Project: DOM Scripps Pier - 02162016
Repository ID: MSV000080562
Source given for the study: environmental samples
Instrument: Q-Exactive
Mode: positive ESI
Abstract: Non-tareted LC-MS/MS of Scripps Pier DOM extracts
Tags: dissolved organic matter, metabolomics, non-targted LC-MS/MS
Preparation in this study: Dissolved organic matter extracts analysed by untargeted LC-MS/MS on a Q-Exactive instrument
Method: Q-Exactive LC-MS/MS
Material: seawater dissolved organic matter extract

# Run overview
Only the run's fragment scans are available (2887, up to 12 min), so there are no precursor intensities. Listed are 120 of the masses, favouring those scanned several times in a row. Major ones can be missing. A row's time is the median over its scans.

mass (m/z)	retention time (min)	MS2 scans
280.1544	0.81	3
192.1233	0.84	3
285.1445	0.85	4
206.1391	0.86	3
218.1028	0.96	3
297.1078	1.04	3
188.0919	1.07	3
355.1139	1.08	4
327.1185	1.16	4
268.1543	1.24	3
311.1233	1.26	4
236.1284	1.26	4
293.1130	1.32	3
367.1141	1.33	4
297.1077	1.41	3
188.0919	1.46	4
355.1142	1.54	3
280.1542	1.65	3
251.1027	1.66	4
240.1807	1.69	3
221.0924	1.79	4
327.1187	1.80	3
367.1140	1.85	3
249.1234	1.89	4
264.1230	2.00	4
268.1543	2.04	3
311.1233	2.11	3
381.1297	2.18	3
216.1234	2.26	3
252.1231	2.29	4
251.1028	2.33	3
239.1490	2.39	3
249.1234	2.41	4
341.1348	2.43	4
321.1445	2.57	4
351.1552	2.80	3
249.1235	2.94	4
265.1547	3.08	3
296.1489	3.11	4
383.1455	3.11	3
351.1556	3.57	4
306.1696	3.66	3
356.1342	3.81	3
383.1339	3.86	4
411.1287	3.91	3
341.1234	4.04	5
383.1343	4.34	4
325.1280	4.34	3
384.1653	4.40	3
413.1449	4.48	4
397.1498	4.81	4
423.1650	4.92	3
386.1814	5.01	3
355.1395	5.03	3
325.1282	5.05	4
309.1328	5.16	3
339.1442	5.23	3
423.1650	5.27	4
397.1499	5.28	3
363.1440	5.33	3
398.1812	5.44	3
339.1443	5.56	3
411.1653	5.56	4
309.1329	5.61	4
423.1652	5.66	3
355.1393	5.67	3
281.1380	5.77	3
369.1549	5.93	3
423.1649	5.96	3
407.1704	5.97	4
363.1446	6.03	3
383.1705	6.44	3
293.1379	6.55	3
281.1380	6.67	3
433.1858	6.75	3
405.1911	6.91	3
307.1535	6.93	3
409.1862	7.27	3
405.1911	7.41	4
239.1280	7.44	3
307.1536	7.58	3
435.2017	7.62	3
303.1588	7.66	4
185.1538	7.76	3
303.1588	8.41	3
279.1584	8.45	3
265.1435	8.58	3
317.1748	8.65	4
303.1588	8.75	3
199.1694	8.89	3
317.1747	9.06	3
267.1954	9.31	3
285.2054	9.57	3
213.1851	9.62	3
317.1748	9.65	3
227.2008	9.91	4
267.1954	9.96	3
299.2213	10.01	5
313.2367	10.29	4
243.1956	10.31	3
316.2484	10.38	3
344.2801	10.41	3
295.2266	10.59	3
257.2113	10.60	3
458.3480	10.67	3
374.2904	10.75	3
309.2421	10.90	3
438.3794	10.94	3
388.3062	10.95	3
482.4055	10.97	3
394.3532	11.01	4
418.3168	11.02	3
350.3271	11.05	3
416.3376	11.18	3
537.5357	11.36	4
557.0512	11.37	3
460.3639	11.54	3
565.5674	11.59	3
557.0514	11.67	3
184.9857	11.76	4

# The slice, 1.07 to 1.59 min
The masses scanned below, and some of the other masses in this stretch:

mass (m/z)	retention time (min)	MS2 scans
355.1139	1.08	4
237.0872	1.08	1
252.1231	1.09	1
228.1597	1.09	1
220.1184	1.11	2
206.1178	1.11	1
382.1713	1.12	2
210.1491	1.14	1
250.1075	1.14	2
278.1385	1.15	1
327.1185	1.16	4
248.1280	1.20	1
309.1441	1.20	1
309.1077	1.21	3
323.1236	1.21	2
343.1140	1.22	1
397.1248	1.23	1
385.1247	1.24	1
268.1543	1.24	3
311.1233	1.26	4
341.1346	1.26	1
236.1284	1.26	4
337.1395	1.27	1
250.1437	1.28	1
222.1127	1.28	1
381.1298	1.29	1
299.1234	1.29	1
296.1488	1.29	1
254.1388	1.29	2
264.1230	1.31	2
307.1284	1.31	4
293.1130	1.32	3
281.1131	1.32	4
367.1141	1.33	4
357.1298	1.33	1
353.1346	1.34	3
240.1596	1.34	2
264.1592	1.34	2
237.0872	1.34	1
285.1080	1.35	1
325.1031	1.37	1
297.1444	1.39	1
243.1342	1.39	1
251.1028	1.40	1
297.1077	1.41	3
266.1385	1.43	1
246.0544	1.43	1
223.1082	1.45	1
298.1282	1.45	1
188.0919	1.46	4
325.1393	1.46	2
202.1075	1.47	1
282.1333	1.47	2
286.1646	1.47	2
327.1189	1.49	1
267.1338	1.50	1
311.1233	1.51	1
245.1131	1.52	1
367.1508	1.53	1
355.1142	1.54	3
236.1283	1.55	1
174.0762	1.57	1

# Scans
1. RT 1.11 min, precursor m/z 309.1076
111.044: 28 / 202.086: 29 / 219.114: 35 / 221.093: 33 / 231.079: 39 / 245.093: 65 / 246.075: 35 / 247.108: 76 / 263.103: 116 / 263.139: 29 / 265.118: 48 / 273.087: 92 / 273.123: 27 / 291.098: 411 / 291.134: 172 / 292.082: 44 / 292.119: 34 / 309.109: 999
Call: Ion formula C14H17N2O6+; adduct and structure open.
Peaks:
- 111.044: C6H7O2+
- 202.086: C12H12NO2+
- 219.114: C12H15N2O2+ (loss of C2H2O4)
- 221.093: C11H13N2O3+ (loss of C3H4O3)
- 245.093: C13H13N2O3+ (loss of CH2O2 + H2O)
- 247.108: C13H15N2O3+ (loss of CH2O3)
- 263.103: C13H15N2O4+ (loss of CH2O2)
- 273.087: C14H13N2O4+ (loss of 2 H2O)
- 291.098: C14H15N2O5+ (loss of H2O)
- 292.082: C14H14NO6+ (loss of NH3)
- 309.109: C14H17N2O6+ precursor

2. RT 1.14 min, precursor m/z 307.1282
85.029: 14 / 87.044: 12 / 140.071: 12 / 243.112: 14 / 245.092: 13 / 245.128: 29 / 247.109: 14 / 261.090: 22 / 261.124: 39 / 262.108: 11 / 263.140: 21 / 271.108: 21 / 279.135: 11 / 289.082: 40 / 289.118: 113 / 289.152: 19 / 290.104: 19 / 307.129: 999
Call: Ion formula C15H19N2O5+; adduct and structure open.
Peaks:
- 85.029: C4H5O2+
- 87.044: C4H7O2+
- 140.071: C7H10NO2+
- 243.112: C14H15N2O2+ (loss of CH2O2 + H2O)
- 245.092: C13H13N2O3+ (loss of C2H6O2)
- 245.128: C14H17N2O2+ (loss of CH2O3)
- 247.109: C13H15N2O3+ (loss of C2H4O2)
- 261.124: C14H17N2O3+ (loss of CH2O2)
- 262.108: C14H16NO4+ (loss of CH3NO)
- 263.140: C14H19N2O3+ (loss of CO2)
- 271.108: C15H15N2O3+ (loss of 2 H2O)
- 279.135: C14H19N2O4+ (loss of CO)
- 289.118: C15H17N2O4+ (loss of H2O)
- 307.129: C15H19N2O5+ precursor

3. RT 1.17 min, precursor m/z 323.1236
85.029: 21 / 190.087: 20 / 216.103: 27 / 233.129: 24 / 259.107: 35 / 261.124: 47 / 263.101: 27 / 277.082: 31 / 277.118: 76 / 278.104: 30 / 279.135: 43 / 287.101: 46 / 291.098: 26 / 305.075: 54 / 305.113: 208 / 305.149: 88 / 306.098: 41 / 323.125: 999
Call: Ion formula C15H19N2O6+; adduct and structure open.
Peaks:
- 85.029: C4H5O2+
- 190.087: C11H12NO2+
- 216.103: C13H14NO2+
- 233.129: C13H17N2O2+ (loss of C2H2O4)
- 261.124: C14H17N2O3+ (loss of CH2O3)
- 277.082: C13H13N2O5+ (loss of C2H6O)
- 277.118: C14H17N2O4+ (loss of CH2O2)
- 279.135: C14H19N2O4+ (loss of CO2)
- 291.098: C14H15N2O5+ (loss of CH4O)
- 305.113: C15H17N2O5+ (loss of H2O)
- 306.098: C15H16NO6+ (loss of NH3)
- 323.125: C15H19N2O6+ precursor

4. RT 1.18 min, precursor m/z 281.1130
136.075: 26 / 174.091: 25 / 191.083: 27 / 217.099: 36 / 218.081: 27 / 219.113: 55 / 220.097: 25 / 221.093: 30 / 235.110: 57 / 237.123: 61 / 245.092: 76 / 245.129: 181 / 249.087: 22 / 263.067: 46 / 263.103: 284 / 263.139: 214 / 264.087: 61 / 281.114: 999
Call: Ion formula C13H17N2O5+; adduct and structure open. A better scan would help confirm this.
Peaks:
- 136.075: C8H10NO+
- 174.091: C11H12NO+
- 218.081: C12H12NO3+ (loss of CH5NO2)
- 219.113: C12H15N2O2+ (loss of CH2O3)
- 220.097: C12H14NO3+ (loss of CH3NO2)
- 221.093: C11H13N2O3+ (loss of C2H4O2)
- 237.123: C12H17N2O3+ (loss of CO2)
- 245.092: C13H13N2O3+ (loss of 2 H2O)
- 249.087: C12H13N2O4+ (loss of CH4O)
- 263.103: C13H15N2O4+ (loss of H2O)
- 264.087: C13H14NO5+ (loss of NH3)
- 281.114: C13H17N2O5+ precursor

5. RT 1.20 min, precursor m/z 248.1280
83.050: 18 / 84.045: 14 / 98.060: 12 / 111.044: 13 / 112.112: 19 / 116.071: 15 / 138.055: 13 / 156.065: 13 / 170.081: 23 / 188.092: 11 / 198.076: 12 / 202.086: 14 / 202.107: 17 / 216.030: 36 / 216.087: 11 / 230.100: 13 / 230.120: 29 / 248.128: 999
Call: Ion formula C14H18NO3+; adduct and structure open. A better scan would help confirm this.
Peaks:
- 83.050: C5H7O+
- 84.045: C4H6NO+
- 98.060: C5H8NO+
- 111.044: C6H7O2+
- 112.112: C7H14N+
- 116.071: C5H10NO2+
- 138.055: C7H8NO2+
- 156.065: C7H10NO3+ (loss of C7H8)
- 170.081: C8H12NO3+ (loss of C6H6)
- 202.086: C12H12NO2+ (loss of C2H6O)
- 248.128: C14H18NO3+ precursor

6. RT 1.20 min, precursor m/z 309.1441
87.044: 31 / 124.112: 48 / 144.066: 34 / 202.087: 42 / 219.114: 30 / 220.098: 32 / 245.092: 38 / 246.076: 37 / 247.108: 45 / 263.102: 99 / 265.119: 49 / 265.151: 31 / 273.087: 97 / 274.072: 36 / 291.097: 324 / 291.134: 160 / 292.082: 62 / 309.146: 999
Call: Tentative composition C15H21N2O5+. Possibly formed in the source.
Peaks:
- 87.044: C4H7O2+
- 124.112: C8H14N+
- 144.066: C6H10NO3+
- 202.087: C12H12NO2+
- 219.114: C12H15N2O2+ (loss of C3H6O3)
- 220.098: C12H14NO3+ (loss of C3H7NO2)
- 245.092: C13H13N2O3+
- 246.076: C13H12NO4+
- 247.108: C13H15N2O3+ (loss of C2H6O2)
- 263.102: C13H15N2O4+ (loss of C2H6O)
- 265.119: C13H17N2O4+ (loss of C2H4O)
- 291.134: C15H19N2O4+ (loss of H2O)
- 309.146: C15H21N2O5+ precursor

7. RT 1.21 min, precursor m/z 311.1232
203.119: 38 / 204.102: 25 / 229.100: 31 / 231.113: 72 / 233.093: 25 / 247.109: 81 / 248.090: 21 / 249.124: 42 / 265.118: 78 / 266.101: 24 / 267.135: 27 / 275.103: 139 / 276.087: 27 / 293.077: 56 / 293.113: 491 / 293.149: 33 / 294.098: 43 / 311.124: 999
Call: C14H19N2O6+; most likely C14H18N2O6 as [M+H]+. No structure assigned.
Peaks:
- 203.119: C12H15N2O+
- 204.102: C12H14NO2+
- 231.113: C13H15N2O2+ (loss of CH4O4)
- 233.093: C12H13N2O3+ (loss of C2H6O3)
- 249.124: C13H17N2O3+ (loss of CH2O3)
- 265.118: C13H17N2O4+ (loss of CH2O2)
- 267.135: C13H19N2O4+ (loss of CO2)
- 275.103: C14H15N2O4+ (loss of 2 H2O)
- 276.087: C14H14NO5+ (loss of H2O + NH3)
- 293.113: C14H17N2O5+ (loss of H2O)
- 294.098: C14H16NO6+ (loss of NH3)
- 311.124: C14H19N2O6+ precursor

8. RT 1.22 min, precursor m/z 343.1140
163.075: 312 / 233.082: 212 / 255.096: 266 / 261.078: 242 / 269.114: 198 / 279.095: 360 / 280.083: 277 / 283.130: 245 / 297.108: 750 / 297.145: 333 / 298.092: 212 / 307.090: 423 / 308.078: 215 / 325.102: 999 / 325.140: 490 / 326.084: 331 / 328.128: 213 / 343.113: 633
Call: Ion formula C14H19N2O8+; adduct and structure open. Class: Carboxylic acids and derivatives.
Peaks:
- 163.075: C10H11O2+
- 269.114: C12H17N2O5+ (loss of C2H2O3)
- 280.083: C13H14NO6+ (loss of CH5NO2)
- 297.108: C13H17N2O6+ (loss of CH2O2)
- 298.092: C13H16NO7+ (loss of CH3NO)
- 308.078: C14H14NO7+ (loss of H2O + NH3)
- 343.113: C14H19N2O8+ precursor

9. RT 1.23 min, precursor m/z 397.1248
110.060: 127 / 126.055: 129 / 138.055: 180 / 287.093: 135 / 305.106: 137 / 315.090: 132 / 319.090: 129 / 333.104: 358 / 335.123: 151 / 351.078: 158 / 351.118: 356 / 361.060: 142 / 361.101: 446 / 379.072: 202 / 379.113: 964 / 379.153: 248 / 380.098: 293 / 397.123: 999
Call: Tentative composition C17H21N2O9+. Another ion of the same compound would help confirm this.
Peaks:
- 110.060: C6H8NO+
- 126.055: C6H8NO2+
- 138.055: C7H8NO2+
- 319.090: C12H17NO9+•
- 351.118: C16H19N2O7+ (loss of CH2O2)
- 379.113: C17H19N2O8+ (loss of H2O)
- 380.098: C17H18NO9+ (loss of NH3)
- 397.123: C17H21N2O9+ precursor

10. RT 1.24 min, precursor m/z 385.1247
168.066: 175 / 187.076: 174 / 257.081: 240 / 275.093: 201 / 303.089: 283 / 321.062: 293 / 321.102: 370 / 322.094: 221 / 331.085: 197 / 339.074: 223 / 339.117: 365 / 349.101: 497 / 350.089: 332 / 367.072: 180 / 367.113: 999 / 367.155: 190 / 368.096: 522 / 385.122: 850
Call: Tentative composition C20H21N2O4S+.

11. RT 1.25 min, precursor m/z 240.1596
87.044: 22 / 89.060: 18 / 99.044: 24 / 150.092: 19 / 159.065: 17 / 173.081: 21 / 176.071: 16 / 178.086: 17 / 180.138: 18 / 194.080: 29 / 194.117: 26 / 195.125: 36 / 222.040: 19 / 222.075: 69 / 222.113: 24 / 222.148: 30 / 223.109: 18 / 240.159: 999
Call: Tentative composition C13H22NO3+. Another ion of the same compound would help confirm this.

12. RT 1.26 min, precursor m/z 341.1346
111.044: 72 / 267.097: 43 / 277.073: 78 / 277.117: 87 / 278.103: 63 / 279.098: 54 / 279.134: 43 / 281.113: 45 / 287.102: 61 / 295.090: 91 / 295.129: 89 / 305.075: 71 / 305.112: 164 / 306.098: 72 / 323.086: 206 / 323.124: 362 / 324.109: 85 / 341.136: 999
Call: C15H21N2O7+; most likely C15H20N2O7 as [M+H]+. No structure assigned. Class: Carboxylic acids and derivatives.
Peaks:
- 111.044: C6H7O2+
- 278.103: C14H16NO5+ (loss of CH5NO2)
- 279.098: C13H15N2O5+ (loss of C2H6O2)
- 279.134: C14H19N2O4+ (loss of CH2O3)
- 287.102: C15H15N2O4+ (loss of 3 H2O)
- 295.129: C14H19N2O5+ (loss of CH2O2)
- 306.098: C15H16NO6+ (loss of H2O + NH3)
- 323.124: C15H19N2O6+ (loss of H2O)
- 324.109: C15H18NO7+ (loss of NH3)
- 341.136: C15H21N2O7+ precursor

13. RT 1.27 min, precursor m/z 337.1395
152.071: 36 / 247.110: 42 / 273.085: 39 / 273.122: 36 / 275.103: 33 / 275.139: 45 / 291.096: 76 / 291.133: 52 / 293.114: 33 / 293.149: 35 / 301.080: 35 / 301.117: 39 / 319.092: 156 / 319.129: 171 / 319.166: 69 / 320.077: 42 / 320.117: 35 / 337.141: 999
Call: Tentative composition C16H21N2O6+.

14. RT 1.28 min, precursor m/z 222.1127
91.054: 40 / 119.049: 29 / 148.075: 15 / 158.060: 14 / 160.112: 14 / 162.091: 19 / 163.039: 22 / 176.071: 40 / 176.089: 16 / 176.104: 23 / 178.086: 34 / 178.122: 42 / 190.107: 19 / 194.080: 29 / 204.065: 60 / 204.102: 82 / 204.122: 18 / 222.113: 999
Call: C12H16NO3+; most likely C12H15NO3 as [M+H]+. No structure assigned.
Peaks:
- 91.054: C7H7+
- 119.049: C8H7O+
- 148.075: C9H10NO+ (loss of C3H6O2)
- 158.060: C10H8NO+
- 160.112: C11H14N+ (loss of CH2O3)
- 162.091: C10H12NO+ (loss of C2H4O2)
- 163.039: C9H7O3+ (loss of C3H9N)
- 176.071: C10H10NO2+ (loss of C2H6O)
- 178.086: C10H12NO2+ (loss of C2H4O)
- 178.122: C11H16NO+ (loss of CO2)
- 204.102: C12H14NO2+ (loss of H2O)
- 222.113: C12H16NO3+ precursor

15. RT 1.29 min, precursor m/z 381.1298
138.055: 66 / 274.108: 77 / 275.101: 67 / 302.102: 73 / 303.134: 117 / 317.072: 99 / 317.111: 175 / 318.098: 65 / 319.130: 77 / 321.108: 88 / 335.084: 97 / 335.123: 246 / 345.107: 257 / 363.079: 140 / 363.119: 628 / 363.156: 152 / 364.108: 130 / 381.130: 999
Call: Reads as metal adduct ion.

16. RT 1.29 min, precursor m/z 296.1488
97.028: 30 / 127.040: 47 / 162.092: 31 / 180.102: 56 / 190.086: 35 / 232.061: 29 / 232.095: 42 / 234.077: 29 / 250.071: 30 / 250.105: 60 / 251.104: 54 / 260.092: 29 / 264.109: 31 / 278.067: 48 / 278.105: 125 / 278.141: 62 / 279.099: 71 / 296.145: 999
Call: Fragments with one fitting formula: 127.040 C6H7O3+, 97.028 C5H5O2+.

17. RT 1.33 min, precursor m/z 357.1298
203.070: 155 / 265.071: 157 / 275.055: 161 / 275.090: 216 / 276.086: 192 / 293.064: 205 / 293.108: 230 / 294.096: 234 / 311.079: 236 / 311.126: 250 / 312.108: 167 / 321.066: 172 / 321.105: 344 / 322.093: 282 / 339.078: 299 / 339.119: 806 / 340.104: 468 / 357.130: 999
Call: Tentative composition C15H21N2O8+.
Peaks:
- 203.070: C12H11O3+
- 265.071: C13H13O6+ (loss of C2H8N2O2)
- 275.055: C14H11O6+
- 312.108: C14H18NO7+ (loss of CH3NO)
- 322.093: C15H16NO7+ (loss of H2O + NH3)
- 339.119: C15H19N2O7+ (loss of H2O)
- 340.104: C15H18NO8+ (loss of NH3)
- 357.130: C15H21N2O8+ precursor

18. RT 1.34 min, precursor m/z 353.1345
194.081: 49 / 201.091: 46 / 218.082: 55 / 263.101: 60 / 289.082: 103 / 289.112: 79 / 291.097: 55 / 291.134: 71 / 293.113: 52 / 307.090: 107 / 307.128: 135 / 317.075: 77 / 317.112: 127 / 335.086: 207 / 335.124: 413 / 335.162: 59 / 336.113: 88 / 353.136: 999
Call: Tentative composition C16H21N2O7+.

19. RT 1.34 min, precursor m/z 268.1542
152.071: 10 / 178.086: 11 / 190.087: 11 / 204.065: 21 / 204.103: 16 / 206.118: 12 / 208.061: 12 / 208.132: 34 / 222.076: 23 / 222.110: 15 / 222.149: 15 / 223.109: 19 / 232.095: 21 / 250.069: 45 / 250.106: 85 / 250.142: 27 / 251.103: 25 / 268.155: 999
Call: Tentative composition C14H22NO4+. A better scan would help confirm this.

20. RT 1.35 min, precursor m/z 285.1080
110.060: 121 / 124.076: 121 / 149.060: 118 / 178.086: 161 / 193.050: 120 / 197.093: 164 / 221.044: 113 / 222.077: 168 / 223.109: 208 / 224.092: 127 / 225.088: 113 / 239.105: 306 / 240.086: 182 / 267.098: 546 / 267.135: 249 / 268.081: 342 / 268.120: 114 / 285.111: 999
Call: C12H17N2O6+; most likely C12H16N2O6 as [M+H]+. No structure assigned.
Peaks:
- 110.060: C6H8NO+
- 124.076: C7H10NO+
- 149.060: C9H9O2+
- 178.086: C10H12NO2+
- 193.050: C10H9O4+ (loss of C2H8N2O2)
- 197.093: C9H13N2O3+ (loss of C3H4O3)
- 221.044: C11H9O5+
- 222.077: C11H12NO4+ (loss of CH5NO2)
- 224.092: C11H14NO4+ (loss of CH3NO2)
- 240.086: C11H14NO5+ (loss of CH3NO)
- 267.098: C12H15N2O5+ (loss of H2O)
- 268.081: C12H14NO6+ (loss of NH3)
- 285.111: C12H17N2O6+ precursor

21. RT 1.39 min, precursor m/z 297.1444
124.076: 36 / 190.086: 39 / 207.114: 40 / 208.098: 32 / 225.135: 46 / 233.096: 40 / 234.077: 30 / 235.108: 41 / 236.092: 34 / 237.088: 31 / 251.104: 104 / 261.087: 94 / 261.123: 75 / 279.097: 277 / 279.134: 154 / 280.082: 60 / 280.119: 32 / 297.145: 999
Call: Tentative composition C14H21N2O5+. Another ion of the same compound would help confirm this.
Peaks:
- 124.076: C7H10NO+
- 190.086: C11H12NO2+
- 208.098: C11H14NO3+ (loss of C3H7NO2)
- 234.077: C12H12NO4+
- 235.108: C12H15N2O3+ (loss of C2H6O2)
- 236.092: C12H14NO4+ (loss of C2H7NO)
- 237.088: C11H13N2O4+ (loss of C3H8O)
- 251.104: C12H15N2O4+ (loss of C2H6O)
- 261.123: C14H17N2O3+ (loss of 2 H2O)
- 279.134: C14H19N2O4+ (loss of H2O)
- 280.119: C14H18NO5+ (loss of NH3)
- 297.145: C14H21N2O5+ precursor

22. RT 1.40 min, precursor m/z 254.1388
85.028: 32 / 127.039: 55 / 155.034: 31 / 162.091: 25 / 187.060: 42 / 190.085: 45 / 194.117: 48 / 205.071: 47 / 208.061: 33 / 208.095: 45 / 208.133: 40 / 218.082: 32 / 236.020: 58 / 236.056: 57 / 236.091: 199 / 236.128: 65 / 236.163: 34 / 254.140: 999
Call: Tentative composition C13H20NO4+.

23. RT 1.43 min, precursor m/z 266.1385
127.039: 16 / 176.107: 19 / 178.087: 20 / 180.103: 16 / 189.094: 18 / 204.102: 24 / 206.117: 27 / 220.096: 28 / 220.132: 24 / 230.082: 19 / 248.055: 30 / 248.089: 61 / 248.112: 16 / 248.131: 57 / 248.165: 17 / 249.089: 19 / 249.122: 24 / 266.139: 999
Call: Tentative composition C14H20NO4+. Another ion of the same compound would help confirm this.

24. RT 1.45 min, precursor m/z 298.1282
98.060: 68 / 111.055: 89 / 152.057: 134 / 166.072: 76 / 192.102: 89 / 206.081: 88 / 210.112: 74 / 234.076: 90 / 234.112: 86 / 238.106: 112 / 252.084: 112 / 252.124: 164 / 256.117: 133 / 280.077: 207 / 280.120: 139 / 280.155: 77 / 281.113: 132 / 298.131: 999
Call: Precursor loses C2H2O to 256.117, CH2O2 to 252.124, C2H4O2 to 238.106, CH2O2 + H2O to 234.112. Fragments with one fitting formula: 166.072 C6H8N5O+, 111.055 C5H7N2O+, 98.060 C5H8NO+.

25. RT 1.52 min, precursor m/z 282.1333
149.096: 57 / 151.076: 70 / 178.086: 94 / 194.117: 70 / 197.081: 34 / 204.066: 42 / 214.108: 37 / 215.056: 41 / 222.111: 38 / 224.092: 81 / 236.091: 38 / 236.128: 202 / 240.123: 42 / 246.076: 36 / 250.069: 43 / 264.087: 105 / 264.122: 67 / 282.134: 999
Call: C14H20NO5+; most likely C14H19NO5 as [M+H]+. No structure assigned.
Ranked candidates for C14H19NO5 [M+H]+:
- 0.22 CC(=O)C=CC=C(C)C1CNC(C(=O)O)C1CC(=O)O (in silico)
- 0.78 other
Peaks:
- 149.096: C10H13O+
- 151.076: C9H11O2+
- 178.086: C10H12NO2+
- 194.117: C11H16NO2+ (loss of C3H4O3)
- 197.081: C10H13O4+ (loss of C4H7NO)
- 204.066: C11H10NO3+
- 214.108: C10H16NO4+ (loss of C4H4O)
- 224.092: C11H14NO4+ (loss of C3H6O)
- 236.128: C13H18NO3+ (loss of CH2O2)
- 240.123: C12H18NO4+ (loss of C2H2O)
- 282.134: C14H20NO5+ precursor

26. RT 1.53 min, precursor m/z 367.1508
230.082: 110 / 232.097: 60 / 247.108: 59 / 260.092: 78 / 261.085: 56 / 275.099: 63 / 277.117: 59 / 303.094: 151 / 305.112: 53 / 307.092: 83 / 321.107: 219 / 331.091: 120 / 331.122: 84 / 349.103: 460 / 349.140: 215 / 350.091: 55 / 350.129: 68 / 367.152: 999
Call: Tentative composition C17H23N2O7+. A better scan would help confirm this.

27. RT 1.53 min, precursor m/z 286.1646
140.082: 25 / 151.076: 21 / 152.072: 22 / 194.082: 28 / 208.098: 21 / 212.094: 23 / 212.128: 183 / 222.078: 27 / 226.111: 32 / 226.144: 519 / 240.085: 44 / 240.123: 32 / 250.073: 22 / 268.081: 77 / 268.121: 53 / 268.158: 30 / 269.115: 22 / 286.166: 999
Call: Tentative composition C14H24NO5+. Another ion of the same compound would help confirm this.
Peaks:
- 151.076: C9H11O2+
- 152.072: C8H10NO2+
- 212.128: C11H18NO3+ (loss of C3H6O2)
- 226.144: C12H20NO3+ (loss of C2H4O2)
- 240.123: C12H18NO4+ (loss of C2H6O)
- 286.166: C14H24NO5+ precursor

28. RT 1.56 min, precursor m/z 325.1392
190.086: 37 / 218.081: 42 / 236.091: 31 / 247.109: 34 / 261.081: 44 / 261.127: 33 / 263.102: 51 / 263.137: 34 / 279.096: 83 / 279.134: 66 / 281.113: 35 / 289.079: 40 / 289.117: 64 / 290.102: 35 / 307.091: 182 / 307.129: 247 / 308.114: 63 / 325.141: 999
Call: C15H21N2O6+; most likely C15H20N2O6 as [M+H]+. No structure assigned.
Peaks:
- 190.086: C11H12NO2+
- 218.081: C12H12NO3+
- 247.109: C13H15N2O3+ (loss of C2H6O3)
- 263.102: C13H15N2O4+ (loss of C2H6O2)
- 279.134: C14H19N2O4+ (loss of CH2O2)
- 281.113: C13H17N2O5+ (loss of C2H4O)
- 290.102: C15H16NO5+ (loss of H2O + NH3)
- 307.129: C15H19N2O5+ (loss of H2O)
- 325.141: C15H21N2O6+ precursor

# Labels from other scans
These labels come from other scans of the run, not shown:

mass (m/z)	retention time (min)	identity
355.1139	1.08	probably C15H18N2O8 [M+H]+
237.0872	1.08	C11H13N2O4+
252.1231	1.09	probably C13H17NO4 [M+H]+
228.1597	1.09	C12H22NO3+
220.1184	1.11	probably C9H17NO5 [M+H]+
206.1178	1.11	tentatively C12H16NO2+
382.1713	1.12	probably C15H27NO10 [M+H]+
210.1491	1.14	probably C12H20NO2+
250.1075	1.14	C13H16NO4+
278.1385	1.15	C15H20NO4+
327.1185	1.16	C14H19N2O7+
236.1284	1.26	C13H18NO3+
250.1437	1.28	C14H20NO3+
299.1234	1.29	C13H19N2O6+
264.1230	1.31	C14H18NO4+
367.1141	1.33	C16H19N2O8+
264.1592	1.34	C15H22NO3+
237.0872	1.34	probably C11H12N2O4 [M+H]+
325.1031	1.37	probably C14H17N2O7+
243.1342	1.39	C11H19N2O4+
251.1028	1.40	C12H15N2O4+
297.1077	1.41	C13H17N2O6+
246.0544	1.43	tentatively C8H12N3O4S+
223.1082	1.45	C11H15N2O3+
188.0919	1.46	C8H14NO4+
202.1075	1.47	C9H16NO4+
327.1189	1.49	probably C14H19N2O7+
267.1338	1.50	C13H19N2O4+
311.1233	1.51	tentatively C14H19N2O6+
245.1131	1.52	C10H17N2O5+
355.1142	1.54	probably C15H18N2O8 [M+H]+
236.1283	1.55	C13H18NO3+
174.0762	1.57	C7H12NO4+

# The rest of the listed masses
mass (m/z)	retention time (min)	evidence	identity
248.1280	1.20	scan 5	probably C14H18NO3+
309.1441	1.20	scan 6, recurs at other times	tentatively C15H21N2O5+ (perhaps background, or a peak's tail)
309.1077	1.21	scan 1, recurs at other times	C14H17N2O6+ (perhaps background, or a peak's tail)
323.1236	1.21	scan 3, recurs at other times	C15H19N2O6+ (perhaps background, or a peak's tail)
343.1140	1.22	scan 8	C14H19N2O8+
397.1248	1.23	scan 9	tentatively C17H21N2O9+
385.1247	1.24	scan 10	tentatively C20H21N2O4S+
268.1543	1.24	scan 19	tentatively C14H22NO4+
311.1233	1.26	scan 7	probably C14H18N2O6 [M+H]+
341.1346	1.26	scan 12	probably C15H20N2O7 [M+H]+
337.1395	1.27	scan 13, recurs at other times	tentatively C16H21N2O6+ (perhaps background, or a peak's tail)
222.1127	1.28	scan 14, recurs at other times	probably C12H15NO3 [M+H]+ (perhaps background, or a peak's tail)
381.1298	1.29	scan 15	probably a metal adduct ion
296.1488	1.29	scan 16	not assigned
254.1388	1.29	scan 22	tentatively C13H20NO4+
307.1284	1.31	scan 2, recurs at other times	C15H19N2O5+ (perhaps background, or a peak's tail)
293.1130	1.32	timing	probably [M+H-H2O]+ of the molecule that gives 311.1233 (C14H18N2O6)
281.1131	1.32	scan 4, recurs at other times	probably C13H17N2O5+ (perhaps background, or a peak's tail)
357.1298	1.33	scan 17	tentatively C15H21N2O8+
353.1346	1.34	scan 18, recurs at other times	tentatively C16H21N2O7+ (perhaps background, or a peak's tail)
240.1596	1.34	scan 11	tentatively C13H22NO3+
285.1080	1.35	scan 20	probably C12H16N2O6 [M+H]+
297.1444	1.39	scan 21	tentatively C14H21N2O5+
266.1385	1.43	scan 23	tentatively C14H20NO4+
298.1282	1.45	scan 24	not assigned
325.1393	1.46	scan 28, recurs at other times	probably C15H20N2O6 [M+H]+ (perhaps background, or a peak's tail)
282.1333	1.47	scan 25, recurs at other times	probably C14H19NO5 [M+H]+ (perhaps background, or a peak's tail)
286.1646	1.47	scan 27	tentatively C14H24NO5+
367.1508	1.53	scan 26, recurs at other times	tentatively C17H23N2O7+ (perhaps background, or a peak's tail)

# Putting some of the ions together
- At 1.26 min, 2 masses probably come from one molecule, C14H18N2O6: 311.1233 [M+H]+ and 293.1130 [M+H-H2O]+.